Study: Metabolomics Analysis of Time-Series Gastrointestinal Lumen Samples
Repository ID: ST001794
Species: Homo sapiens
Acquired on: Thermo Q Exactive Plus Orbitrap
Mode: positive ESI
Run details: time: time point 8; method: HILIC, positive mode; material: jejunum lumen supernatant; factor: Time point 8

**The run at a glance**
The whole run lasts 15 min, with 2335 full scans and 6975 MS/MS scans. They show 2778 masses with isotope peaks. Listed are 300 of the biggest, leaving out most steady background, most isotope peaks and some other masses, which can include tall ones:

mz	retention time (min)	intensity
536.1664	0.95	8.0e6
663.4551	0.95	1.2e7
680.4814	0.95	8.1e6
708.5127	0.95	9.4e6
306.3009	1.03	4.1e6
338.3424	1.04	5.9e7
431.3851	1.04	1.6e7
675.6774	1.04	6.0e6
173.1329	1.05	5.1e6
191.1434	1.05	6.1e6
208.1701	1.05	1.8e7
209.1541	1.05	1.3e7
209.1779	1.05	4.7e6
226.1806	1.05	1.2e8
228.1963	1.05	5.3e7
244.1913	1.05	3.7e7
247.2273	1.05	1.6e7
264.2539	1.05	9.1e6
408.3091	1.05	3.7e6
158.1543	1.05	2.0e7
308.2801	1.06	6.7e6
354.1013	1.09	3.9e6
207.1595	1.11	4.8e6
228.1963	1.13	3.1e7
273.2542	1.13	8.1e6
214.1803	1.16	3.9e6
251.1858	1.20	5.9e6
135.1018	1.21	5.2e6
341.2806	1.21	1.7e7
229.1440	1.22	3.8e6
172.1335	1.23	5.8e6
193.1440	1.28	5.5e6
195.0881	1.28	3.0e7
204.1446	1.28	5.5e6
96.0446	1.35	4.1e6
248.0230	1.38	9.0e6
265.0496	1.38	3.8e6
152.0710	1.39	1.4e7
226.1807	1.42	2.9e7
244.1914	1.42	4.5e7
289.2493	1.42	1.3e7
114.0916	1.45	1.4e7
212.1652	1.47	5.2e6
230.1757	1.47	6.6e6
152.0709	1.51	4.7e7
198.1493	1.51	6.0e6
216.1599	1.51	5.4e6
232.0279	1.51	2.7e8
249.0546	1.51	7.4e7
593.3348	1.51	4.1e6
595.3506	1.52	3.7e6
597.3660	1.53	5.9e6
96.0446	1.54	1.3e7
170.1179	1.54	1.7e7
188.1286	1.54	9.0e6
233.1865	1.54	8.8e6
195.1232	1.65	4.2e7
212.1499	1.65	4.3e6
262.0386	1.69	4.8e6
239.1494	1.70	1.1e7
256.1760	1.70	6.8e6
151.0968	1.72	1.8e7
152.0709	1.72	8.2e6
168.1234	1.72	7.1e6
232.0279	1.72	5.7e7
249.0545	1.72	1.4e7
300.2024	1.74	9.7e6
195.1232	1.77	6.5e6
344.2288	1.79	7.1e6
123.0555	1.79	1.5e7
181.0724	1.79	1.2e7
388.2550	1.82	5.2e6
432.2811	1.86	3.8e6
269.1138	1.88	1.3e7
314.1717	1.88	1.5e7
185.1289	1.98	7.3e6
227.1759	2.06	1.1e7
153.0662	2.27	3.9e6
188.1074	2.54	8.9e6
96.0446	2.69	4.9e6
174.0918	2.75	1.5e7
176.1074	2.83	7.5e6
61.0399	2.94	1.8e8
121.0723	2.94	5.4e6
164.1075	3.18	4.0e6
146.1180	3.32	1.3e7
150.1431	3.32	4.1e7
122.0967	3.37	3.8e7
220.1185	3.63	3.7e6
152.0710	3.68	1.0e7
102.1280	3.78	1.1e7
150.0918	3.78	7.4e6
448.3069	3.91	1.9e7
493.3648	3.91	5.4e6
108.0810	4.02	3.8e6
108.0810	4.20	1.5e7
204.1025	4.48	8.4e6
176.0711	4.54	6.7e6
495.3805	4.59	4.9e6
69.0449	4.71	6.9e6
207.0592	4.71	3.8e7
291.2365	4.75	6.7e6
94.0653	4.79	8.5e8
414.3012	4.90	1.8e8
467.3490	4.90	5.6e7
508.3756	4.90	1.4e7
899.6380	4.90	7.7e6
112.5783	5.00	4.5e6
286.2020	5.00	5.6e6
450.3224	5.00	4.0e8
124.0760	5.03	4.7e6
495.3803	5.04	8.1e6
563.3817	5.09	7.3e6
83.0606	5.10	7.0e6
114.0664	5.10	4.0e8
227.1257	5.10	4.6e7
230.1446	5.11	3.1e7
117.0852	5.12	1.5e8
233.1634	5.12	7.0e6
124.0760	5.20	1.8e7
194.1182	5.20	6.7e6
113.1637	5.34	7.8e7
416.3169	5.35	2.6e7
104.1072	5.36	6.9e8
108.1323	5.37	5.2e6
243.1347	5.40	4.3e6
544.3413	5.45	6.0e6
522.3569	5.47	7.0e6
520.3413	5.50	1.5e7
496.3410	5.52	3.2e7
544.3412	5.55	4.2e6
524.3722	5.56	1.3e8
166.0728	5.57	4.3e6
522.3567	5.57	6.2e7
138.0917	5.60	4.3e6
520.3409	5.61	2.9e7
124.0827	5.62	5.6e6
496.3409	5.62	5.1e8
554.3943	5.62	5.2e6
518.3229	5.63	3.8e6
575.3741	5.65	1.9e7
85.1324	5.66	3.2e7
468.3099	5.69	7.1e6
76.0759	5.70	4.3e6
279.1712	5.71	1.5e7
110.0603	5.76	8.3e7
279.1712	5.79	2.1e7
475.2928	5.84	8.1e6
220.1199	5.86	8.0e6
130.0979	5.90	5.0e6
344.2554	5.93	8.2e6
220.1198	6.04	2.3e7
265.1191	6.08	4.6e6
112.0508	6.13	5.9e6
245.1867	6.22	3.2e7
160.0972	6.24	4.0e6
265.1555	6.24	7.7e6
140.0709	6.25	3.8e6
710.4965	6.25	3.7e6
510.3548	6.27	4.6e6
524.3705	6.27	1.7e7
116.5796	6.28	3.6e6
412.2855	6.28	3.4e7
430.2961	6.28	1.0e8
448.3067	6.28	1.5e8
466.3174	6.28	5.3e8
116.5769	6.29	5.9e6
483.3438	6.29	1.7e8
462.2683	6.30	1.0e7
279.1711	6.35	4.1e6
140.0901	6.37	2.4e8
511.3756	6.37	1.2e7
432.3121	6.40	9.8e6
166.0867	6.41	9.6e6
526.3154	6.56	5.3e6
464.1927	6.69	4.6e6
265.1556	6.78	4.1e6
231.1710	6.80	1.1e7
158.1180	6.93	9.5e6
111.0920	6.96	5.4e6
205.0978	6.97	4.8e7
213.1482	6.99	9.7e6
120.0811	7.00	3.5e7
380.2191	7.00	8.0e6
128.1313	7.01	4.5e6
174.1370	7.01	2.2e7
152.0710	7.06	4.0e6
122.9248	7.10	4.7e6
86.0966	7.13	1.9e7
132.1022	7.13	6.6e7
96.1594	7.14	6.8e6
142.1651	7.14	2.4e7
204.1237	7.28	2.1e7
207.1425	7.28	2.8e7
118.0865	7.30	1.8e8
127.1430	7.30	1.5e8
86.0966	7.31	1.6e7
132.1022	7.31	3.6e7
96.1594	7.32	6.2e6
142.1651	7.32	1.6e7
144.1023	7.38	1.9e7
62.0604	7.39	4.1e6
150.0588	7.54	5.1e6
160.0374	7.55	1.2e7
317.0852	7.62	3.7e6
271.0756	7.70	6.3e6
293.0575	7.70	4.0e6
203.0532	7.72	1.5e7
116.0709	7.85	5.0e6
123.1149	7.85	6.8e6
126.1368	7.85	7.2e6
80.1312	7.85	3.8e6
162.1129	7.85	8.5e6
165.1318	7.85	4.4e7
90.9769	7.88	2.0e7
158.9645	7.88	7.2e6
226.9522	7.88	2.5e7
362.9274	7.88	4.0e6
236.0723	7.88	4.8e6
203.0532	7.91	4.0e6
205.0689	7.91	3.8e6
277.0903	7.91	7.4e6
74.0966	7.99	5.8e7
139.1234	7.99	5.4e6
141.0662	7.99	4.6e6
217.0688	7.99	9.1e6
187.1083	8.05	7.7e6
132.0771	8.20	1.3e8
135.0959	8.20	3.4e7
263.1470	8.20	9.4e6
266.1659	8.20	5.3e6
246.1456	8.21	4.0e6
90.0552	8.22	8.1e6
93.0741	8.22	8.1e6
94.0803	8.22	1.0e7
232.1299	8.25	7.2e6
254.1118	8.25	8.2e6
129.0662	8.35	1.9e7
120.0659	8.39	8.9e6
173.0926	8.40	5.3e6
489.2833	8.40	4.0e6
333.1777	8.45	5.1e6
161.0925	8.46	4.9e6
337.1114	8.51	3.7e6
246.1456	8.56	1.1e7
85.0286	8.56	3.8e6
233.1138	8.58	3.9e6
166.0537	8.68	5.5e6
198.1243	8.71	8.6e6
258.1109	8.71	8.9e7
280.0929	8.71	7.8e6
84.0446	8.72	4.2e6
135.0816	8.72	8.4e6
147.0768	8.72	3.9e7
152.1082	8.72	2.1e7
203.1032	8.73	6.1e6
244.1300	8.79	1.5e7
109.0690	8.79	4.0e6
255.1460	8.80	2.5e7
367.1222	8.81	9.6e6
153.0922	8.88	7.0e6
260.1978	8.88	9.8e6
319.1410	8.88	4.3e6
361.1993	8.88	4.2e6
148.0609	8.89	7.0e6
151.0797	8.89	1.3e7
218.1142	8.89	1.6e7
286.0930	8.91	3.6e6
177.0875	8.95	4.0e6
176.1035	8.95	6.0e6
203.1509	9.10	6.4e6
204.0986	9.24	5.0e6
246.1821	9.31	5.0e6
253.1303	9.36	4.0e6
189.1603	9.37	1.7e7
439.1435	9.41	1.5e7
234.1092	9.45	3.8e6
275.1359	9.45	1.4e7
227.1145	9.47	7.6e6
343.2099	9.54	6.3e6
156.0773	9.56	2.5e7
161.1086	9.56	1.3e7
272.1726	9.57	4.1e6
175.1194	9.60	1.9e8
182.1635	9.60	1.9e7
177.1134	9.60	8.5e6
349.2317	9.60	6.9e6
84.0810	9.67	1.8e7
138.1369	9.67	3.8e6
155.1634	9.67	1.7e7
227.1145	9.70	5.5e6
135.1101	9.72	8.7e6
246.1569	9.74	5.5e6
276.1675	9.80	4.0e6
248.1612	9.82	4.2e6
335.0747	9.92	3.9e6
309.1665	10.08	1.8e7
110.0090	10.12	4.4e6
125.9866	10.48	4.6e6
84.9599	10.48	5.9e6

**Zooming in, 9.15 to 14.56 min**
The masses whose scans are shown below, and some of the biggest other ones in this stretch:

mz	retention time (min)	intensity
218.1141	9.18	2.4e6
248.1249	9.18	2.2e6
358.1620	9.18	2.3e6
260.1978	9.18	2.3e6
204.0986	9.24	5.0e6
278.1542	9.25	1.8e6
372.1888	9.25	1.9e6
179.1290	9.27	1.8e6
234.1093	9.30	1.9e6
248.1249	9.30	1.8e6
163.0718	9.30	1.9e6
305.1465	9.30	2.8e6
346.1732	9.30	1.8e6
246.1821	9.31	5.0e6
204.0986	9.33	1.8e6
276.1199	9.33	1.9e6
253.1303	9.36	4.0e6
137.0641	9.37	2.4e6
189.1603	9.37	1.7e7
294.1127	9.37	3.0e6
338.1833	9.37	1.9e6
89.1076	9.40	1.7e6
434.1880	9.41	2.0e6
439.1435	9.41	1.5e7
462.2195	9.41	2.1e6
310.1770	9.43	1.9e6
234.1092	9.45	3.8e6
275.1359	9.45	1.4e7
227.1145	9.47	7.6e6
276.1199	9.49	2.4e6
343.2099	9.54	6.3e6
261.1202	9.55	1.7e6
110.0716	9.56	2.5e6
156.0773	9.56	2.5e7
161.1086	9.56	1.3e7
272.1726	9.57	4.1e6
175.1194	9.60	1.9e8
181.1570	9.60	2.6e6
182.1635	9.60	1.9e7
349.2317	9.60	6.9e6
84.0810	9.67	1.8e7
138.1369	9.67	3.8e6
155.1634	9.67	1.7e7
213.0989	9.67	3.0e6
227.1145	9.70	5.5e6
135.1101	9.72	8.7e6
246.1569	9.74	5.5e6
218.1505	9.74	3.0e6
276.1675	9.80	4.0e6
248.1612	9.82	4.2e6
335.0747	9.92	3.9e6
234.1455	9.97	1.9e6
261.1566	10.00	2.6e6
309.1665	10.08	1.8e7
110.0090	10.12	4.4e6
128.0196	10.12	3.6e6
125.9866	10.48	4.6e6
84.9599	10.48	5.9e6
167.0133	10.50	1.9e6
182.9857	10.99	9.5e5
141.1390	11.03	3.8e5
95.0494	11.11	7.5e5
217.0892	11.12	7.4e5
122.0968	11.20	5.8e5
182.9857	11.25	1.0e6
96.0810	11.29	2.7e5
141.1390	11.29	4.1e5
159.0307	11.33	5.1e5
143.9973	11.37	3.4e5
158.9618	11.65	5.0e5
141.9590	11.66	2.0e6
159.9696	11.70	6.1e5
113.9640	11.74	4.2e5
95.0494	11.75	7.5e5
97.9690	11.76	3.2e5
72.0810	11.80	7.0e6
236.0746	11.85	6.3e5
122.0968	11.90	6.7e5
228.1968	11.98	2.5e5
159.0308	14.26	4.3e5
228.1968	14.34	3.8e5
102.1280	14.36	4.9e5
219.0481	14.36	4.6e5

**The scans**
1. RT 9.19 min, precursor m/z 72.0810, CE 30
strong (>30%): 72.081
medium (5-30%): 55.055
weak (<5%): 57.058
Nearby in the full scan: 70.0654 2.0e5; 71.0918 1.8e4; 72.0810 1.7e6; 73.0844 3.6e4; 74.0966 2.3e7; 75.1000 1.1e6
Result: The ion is C4H10N+.
Peak formulas, by exact mass: 55.055 C4H7+ (NH3 lost) | 72.081 C4H10N+ precursor

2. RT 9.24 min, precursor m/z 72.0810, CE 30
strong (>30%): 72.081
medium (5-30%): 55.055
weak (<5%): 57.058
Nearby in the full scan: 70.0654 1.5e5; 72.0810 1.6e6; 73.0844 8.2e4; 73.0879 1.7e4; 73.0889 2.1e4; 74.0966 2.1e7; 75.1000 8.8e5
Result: The ion is C4H10N+. Possibly formed in the source.
Peak formulas, by exact mass: 55.055 C4H7+ (NH3 lost) | 72.081 C4H10N+ precursor

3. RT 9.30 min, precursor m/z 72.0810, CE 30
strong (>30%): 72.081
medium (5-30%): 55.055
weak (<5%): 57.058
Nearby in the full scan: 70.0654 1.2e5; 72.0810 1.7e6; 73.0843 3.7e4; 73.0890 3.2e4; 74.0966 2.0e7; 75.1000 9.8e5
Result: The ion is C4H10N+. Possibly formed in the source.
Peak formulas, by exact mass: 55.055 C4H7+ (NH3 lost) | 72.081 C4H10N+ precursor

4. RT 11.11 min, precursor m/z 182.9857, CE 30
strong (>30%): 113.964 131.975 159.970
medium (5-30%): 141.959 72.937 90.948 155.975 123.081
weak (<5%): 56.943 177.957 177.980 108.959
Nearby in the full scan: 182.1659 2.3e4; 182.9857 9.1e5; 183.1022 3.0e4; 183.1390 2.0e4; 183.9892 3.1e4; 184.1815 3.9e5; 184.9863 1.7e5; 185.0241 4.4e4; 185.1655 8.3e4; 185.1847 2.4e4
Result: Reads as inorganic or metal-containing ion.

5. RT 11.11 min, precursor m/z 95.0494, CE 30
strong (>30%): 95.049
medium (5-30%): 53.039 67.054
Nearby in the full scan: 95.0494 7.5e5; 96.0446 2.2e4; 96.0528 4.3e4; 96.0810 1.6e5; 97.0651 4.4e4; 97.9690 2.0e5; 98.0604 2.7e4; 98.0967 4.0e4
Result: C6H7O+; most likely C6H6O as [M+H]+. No structure assigned.
Peak formulas, by exact mass: 53.039 C4H5+ (C2H2O lost) | 67.054 C5H7+ (CO lost) | 95.049 C6H7O+ precursor
Possible structures for C6H6O [M+H]+ (probability): Phenol, Oc1ccccc1: 0.41 | bicyclo[2.2.0]hex-5-en-2-one, O=C1CC2C=CC12: 0.04 | other: 0.55

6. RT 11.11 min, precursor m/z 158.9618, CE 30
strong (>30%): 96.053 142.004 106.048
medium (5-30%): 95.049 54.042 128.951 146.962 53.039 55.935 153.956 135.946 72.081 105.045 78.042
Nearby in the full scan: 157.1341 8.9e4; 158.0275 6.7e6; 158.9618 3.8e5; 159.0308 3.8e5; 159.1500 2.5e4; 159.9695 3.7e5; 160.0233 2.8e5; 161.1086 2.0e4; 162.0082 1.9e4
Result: No confident match or formula. The spectrum may be mixed.

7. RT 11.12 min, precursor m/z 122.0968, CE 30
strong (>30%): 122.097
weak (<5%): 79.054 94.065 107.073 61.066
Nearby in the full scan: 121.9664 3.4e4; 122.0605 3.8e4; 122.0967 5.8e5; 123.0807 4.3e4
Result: C8H12N+; most likely C8H11N as [M+H]+. No structure assigned.
Peak formulas, by exact mass: 79.054 C6H7+ (C2H5N lost) | 94.065 C6H8N+ (C2H4 lost) | 107.073 C7H9N+• | 122.097 C8H12N+ precursor
Possible structures for C8H11N [M+H]+ (probability): 5-Ethyl-2-methylpyridine, CCc1ccc(C)nc1: 0.33 | 2,4,6-Trimethylpyridine, Cc1cc(C)nc(C)c1: 0.12 | 4-ethylaniline, CCc1ccc(N)cc1: 0.11 | other: 0.44

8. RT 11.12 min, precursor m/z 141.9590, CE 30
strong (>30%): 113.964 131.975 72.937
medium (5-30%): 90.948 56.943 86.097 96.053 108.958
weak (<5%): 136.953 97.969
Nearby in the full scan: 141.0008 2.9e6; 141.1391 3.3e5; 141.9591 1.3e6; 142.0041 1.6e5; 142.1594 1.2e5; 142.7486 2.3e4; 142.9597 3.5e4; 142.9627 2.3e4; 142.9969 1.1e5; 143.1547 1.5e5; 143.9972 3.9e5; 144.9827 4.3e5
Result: Reads as inorganic or metal-containing ion.

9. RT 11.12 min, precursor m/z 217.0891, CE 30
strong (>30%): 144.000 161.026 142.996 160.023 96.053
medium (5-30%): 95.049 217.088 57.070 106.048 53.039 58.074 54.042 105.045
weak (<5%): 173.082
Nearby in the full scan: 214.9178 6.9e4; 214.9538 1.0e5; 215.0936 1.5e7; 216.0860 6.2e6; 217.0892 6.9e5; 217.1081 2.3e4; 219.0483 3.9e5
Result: Reads as magnesium adduct ion (MgC4H16N3O4Na+).

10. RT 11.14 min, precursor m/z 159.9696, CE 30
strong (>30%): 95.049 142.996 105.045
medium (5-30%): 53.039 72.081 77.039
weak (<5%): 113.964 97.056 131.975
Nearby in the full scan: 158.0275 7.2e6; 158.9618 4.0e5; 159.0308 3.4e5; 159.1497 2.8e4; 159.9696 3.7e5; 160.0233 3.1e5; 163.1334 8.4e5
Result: Unknown.

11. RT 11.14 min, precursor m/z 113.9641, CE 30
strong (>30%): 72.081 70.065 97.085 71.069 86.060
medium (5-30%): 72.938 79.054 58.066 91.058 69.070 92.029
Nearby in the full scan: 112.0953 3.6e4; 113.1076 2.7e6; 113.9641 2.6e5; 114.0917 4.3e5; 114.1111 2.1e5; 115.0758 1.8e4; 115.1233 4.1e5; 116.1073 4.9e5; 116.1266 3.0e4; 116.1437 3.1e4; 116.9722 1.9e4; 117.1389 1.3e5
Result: Unassigned. The spectrum may be mixed.

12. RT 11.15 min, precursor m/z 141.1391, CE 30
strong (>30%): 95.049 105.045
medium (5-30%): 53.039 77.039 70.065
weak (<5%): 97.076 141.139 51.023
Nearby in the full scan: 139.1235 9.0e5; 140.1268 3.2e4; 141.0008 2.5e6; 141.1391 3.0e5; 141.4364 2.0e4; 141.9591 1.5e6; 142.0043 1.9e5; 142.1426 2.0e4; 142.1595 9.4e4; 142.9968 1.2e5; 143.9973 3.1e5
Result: C8H17N2+; most likely C8H16N2 as [M+H]+. No structure assigned. Some main peaks are unassigned, so the spectrum may be mixed. The spectrum may be mixed.

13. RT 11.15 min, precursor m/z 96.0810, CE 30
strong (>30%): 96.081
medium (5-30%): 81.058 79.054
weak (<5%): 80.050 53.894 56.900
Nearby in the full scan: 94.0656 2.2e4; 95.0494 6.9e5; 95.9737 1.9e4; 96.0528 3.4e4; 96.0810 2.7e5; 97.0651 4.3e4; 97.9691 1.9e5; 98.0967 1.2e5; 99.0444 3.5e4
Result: The ion is C6H10N+. This scan alone may not settle the call.
Peak formulas, by exact mass: 79.054 C6H7+ (NH3 lost) | 80.050 C5H6N+ (CH4 lost) | 96.081 C6H10N+ precursor

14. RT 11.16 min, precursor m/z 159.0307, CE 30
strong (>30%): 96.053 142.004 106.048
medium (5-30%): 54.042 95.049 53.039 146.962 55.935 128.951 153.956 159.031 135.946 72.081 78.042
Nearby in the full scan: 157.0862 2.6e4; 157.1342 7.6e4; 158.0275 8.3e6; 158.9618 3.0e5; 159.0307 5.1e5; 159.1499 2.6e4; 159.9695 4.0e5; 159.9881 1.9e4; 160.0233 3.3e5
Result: Neutral losses: NH3 to 142.004. Small ions: 95.049 C6H7O+, 53.039 C4H5+.

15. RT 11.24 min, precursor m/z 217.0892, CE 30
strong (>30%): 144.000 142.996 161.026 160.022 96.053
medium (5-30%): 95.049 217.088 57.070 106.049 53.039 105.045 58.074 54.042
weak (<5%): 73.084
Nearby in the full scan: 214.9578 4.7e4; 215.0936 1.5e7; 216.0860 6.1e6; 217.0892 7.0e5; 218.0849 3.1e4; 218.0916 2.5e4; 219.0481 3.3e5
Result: Reads as magnesium adduct ion (MgC4H16N3O4Na+).

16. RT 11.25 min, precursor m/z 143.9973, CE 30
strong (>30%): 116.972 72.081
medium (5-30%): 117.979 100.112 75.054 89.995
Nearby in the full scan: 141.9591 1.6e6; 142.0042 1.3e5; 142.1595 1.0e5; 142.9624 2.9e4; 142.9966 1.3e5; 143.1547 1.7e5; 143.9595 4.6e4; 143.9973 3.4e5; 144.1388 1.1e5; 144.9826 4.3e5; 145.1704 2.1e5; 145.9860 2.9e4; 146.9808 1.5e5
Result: Reads as inorganic or metal-containing ion. This scan alone may not settle the call.

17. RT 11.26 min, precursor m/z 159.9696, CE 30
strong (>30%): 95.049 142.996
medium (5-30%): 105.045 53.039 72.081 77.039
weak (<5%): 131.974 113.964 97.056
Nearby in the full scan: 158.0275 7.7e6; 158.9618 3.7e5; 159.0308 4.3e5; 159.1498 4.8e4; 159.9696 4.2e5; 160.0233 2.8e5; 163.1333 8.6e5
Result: Not annotated.

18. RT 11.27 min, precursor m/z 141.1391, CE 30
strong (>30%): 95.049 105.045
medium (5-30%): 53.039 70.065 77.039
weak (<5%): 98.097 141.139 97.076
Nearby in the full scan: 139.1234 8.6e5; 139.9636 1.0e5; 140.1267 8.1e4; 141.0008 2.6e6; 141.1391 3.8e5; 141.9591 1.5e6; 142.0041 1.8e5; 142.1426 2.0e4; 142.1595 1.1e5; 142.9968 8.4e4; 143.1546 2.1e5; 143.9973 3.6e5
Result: C8H17N2+; most likely C8H16N2 as [M+H]+. No structure assigned. Some main peaks are unassigned, so the spectrum may be mixed. The spectrum may be mixed.

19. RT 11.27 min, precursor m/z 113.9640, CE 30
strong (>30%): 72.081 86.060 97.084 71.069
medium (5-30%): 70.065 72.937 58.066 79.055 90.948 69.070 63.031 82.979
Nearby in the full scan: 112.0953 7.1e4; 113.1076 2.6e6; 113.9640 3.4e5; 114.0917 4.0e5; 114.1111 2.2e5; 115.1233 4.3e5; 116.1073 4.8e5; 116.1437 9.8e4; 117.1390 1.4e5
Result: Unassigned. The spectrum may be mixed.

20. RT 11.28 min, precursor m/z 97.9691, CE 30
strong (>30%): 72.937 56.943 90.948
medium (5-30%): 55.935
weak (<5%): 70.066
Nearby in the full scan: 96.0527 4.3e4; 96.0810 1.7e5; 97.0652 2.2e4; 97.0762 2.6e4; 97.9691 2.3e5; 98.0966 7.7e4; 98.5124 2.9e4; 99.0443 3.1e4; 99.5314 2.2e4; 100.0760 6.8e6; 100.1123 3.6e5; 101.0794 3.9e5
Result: Reads as inorganic or metal-containing ion.

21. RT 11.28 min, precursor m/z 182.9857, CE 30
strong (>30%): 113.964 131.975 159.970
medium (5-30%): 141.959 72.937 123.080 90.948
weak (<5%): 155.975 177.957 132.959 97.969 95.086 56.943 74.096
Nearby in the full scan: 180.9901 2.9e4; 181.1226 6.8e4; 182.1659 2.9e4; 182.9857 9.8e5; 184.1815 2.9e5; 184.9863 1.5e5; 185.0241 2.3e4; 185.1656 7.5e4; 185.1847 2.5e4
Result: Reads as inorganic or metal-containing ion.

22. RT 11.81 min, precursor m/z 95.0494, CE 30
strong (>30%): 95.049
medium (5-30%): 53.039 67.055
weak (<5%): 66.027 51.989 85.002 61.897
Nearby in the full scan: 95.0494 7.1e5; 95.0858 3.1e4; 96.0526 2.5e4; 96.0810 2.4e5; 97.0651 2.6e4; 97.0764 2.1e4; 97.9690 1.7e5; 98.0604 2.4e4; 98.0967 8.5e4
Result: The ion is C6H7O+.
Peak formulas, by exact mass: 53.039 C4H5+ (C2H2O lost) | 67.055 C5H7+ (CO lost) | 95.049 C6H7O+ precursor
Possible structures (probability): Phenol, Oc1ccccc1 as [M+H]+: 0.16 | hex-5-en-3-yn-2-one, C=CC#CC(C)=O as [M+H]+: 0.06 | bicyclo[2.2.0]hex-5-en-2-one, O=C1CC2C=CC12 as [M+H]+: 0.06 | 2-methylpyrylium, Cc1cccc[o+]1 as [M]+: 0.04 | other: 0.68

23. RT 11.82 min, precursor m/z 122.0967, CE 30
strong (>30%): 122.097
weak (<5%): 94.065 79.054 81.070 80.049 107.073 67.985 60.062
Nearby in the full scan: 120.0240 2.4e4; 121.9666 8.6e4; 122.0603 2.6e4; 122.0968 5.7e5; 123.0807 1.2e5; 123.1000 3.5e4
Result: The ion is C8H12N+.
Peak formulas, by exact mass: 79.054 C6H7+ (C2H5N lost) | 80.049 C5H6N+ (C3H6 lost) | 81.070 C6H9+ (C2H3N lost) | 94.065 C6H8N+ (C2H4 lost) | 107.073 C7H9N+• | 122.097 C8H12N+ precursor

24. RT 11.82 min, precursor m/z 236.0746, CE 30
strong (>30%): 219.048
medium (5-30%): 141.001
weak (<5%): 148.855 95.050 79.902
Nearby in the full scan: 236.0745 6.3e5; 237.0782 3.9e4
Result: Diphenylsulfone, O=S(=O)(c1ccccc1)c1ccccc1; C12H10O2S, [M+NH4]+. No standard was run.
Peak formulas, by exact mass: 95.050 C6H7O+ (C6H7NOS lost) | 141.001 C6H5O2S+ from *S(=O)(=O)c1ccccc1 | 219.048 C12H11O2S+ (NH3 lost)
Possible structures for C12H10O2S [M+NH4]+ (probability): Diphenylsulfone, O=S(=O)(c1ccccc1)c1ccccc1: 0.95 | other: 0.05

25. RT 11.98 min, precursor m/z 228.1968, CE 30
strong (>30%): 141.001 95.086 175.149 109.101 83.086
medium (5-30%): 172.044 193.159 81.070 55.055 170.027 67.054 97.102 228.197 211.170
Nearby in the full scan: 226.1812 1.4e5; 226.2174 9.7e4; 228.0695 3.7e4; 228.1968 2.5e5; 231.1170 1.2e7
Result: The ion is C13H26NO2+.
Peak formulas, by exact mass: 55.055 C4H7+ (C9H19NO2 lost) | 67.054 C5H7+ (C8H19NO2 lost) | 81.070 C6H9+ (C7H17NO2 lost) | 83.086 C6H11+ (C7H15NO2 lost) | 95.086 C7H11+ (C6H15NO2 lost) | 97.102 C7H13+ (C6H13NO2 lost) | 109.101 C8H13+ (C5H13NO2 lost) | 175.149 C13H19+ (2 H2O + NH3 lost) | 193.159 C13H21O+ (H2O + NH3 lost) | 211.170 C13H23O2+ (NH3 lost) | 228.197 C13H26NO2+ precursor

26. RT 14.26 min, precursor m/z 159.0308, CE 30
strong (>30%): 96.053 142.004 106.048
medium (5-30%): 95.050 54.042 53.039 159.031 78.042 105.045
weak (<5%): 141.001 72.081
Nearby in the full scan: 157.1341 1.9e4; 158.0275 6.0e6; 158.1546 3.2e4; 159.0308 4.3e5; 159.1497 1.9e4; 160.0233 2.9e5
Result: Neutral losses: NH3 to 142.004. Small ions: 95.050 C6H7O+, 53.039 C4H5+.

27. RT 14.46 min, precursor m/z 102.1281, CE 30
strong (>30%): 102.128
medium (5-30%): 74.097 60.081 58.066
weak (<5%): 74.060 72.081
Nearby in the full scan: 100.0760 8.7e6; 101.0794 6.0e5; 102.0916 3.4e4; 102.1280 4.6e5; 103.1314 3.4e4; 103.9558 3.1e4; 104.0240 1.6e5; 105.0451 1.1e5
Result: The ion is C6H16N+. Likely class: Organonitrogen compounds.
Peak formulas, by exact mass: 58.066 C3H8N+ (C3H8 lost) | 60.081 C3H10N+ (C3H6 lost) | 72.081 C4H10N+ (C2H6 lost) | 74.097 C4H12N+ (C2H4 lost) | 102.128 C6H16N+ precursor

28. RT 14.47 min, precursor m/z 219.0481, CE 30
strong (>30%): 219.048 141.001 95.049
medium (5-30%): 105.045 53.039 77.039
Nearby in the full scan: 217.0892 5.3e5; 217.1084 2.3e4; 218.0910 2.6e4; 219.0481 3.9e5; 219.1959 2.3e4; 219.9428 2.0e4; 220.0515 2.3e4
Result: The ion is C12H11O2S+. Likely class: Benzene and substituted derivatives.
Peak formulas, by exact mass: 53.039 C4H5+ (C8H6O2S lost) | 77.039 C6H5+ (C6H6O2S lost) | 95.049 C6H7O+ (C6H4OS lost) | 141.001 C6H5O2S+ (C6H6 lost) | 219.048 C12H11O2S+ precursor

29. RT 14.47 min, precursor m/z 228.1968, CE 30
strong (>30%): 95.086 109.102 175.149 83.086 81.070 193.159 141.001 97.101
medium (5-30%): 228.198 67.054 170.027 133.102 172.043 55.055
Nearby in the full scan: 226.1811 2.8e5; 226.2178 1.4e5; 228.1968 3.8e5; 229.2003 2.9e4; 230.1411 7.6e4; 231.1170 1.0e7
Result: The ion is C13H26NO2+.
Peak formulas, by exact mass: 55.055 C4H7+ (C9H19NO2 lost) | 67.054 C5H7+ (C8H19NO2 lost) | 81.070 C6H9+ (C7H17NO2 lost) | 83.086 C6H11+ (C7H15NO2 lost) | 95.086 C7H11+ (C6H15NO2 lost) | 97.101 C7H13+ (C6H13NO2 lost) | 109.102 C8H13+ (C5H13NO2 lost) | 133.102 C10H13+ | 175.149 C13H19+ (2 H2O + NH3 lost) | 193.159 C13H21O+ (H2O + NH3 lost) | 228.198 C13H26NO2+ precursor

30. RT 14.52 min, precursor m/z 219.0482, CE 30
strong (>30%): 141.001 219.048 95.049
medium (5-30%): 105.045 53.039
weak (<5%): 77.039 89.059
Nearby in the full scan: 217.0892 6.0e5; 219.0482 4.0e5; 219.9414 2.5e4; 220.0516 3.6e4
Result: The ion is C12H11O2S+. Likely class: Benzene and substituted derivatives.
Peak formulas, by exact mass: 53.039 C4H5+ (C8H6O2S lost) | 95.049 C6H7O+ (C6H4OS lost) | 141.001 C6H5O2S+ (C6H6 lost) | 219.048 C12H11O2S+ precursor

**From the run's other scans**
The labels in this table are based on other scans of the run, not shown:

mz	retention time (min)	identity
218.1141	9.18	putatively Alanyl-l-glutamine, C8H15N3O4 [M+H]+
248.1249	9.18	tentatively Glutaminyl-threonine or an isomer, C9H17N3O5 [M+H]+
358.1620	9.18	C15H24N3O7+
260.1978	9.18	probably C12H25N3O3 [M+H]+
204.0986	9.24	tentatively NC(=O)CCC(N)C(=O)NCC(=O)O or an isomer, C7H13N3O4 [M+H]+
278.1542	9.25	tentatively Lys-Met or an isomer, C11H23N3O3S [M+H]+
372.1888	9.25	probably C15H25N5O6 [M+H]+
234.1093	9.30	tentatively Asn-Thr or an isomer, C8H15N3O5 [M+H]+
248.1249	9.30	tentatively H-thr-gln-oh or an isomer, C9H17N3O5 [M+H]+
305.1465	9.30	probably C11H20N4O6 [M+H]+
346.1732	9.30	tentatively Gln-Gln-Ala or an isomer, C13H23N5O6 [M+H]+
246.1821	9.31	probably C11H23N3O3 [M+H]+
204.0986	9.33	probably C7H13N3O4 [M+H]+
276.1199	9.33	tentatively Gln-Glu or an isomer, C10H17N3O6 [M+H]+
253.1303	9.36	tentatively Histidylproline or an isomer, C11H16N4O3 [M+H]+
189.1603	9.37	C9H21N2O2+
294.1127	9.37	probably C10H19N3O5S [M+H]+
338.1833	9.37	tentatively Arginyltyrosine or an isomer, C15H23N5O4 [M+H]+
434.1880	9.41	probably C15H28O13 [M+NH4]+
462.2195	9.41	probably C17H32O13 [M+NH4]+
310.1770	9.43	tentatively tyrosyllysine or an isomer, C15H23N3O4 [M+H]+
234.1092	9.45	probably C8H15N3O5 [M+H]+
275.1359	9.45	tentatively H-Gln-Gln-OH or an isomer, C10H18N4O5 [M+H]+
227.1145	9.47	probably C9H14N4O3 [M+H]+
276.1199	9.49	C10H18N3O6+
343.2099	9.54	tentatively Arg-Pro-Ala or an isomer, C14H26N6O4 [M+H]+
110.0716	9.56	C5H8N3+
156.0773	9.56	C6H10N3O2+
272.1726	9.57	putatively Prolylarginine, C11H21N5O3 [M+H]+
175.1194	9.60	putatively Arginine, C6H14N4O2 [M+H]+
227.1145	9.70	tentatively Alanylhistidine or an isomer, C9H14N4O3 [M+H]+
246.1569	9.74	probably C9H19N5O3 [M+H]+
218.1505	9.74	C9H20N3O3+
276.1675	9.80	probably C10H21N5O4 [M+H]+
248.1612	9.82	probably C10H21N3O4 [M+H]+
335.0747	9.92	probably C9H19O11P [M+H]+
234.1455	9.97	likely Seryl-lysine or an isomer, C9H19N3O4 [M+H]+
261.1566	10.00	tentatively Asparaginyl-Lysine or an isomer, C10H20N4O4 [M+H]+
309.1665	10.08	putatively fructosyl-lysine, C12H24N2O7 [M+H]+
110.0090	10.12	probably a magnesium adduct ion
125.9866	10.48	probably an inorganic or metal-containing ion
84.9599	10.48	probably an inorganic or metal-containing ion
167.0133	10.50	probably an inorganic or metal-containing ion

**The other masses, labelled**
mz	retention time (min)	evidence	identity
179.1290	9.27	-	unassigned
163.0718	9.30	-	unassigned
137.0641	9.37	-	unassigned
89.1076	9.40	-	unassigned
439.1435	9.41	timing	probably [M+Na]+ of the molecule that gives 434.1880 (C15H28O13)
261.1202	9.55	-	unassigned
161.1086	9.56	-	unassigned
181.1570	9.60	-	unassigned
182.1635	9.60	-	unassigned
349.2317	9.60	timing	probably [2M+H]+ of the molecule that gives 175.1194 (putatively Arginine)
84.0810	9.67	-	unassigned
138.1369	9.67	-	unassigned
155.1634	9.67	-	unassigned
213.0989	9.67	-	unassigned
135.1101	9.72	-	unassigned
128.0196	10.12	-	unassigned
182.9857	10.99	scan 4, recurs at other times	probably an inorganic or metal-containing ion (perhaps background, or a peak's tail)
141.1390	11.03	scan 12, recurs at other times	probably C8H16N2 [M+H]+ (the spectrum may be mixed) (perhaps background, or a peak's tail)
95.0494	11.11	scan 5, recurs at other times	probably C6H6O [M+H]+ (perhaps background, or a peak's tail)
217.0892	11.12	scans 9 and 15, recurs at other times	probably a magnesium adduct ion (perhaps background, or a peak's tail)
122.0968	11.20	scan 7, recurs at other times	probably C8H11N [M+H]+ (perhaps background, or a peak's tail)
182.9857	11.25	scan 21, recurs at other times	probably an inorganic or metal-containing ion (perhaps background, or a peak's tail)
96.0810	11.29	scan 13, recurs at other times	probably C6H10N+ (perhaps background, or a peak's tail)
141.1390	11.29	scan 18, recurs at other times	probably C8H16N2 [M+H]+ (the spectrum may be mixed) (perhaps background, or a peak's tail)
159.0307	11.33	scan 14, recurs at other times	unassigned (perhaps background, or a peak's tail)
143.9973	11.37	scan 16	probably an inorganic or metal-containing ion
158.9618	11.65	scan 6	unassigned
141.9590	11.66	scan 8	probably an inorganic or metal-containing ion
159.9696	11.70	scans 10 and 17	unassigned
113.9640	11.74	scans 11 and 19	unassigned
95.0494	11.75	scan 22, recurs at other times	C6H7O+ (perhaps background, or a peak's tail)
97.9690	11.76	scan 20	probably an inorganic or metal-containing ion
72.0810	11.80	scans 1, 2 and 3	C4H10N+
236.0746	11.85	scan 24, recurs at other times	Diphenylsulfone, C12H10O2S [M+NH4]+, usually a lab contaminant (perhaps background, or a peak's tail)
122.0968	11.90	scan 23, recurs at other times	C8H12N+ (perhaps background, or a peak's tail)
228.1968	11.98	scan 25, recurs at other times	C13H26NO2+ (perhaps background, or a peak's tail)
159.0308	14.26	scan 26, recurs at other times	unassigned (perhaps background, or a peak's tail)
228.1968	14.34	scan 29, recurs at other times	C13H26NO2+ (perhaps background, or a peak's tail)
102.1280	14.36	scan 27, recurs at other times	C6H16N+ (perhaps background, or a peak's tail)
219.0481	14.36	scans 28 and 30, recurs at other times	C12H11O2S+ (perhaps background, or a peak's tail)

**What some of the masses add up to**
- At 9.41 min, 2 masses probably come from one molecule, C15H28O13: 434.1880 [M+NH4]+ and 439.1435 [M+Na]+.
- At 9.60 min, 2 masses probably come from one molecule, putatively Arginine (C6H14N4O2): 175.1194 [M+H]+ and 349.2317 [2M+H]+.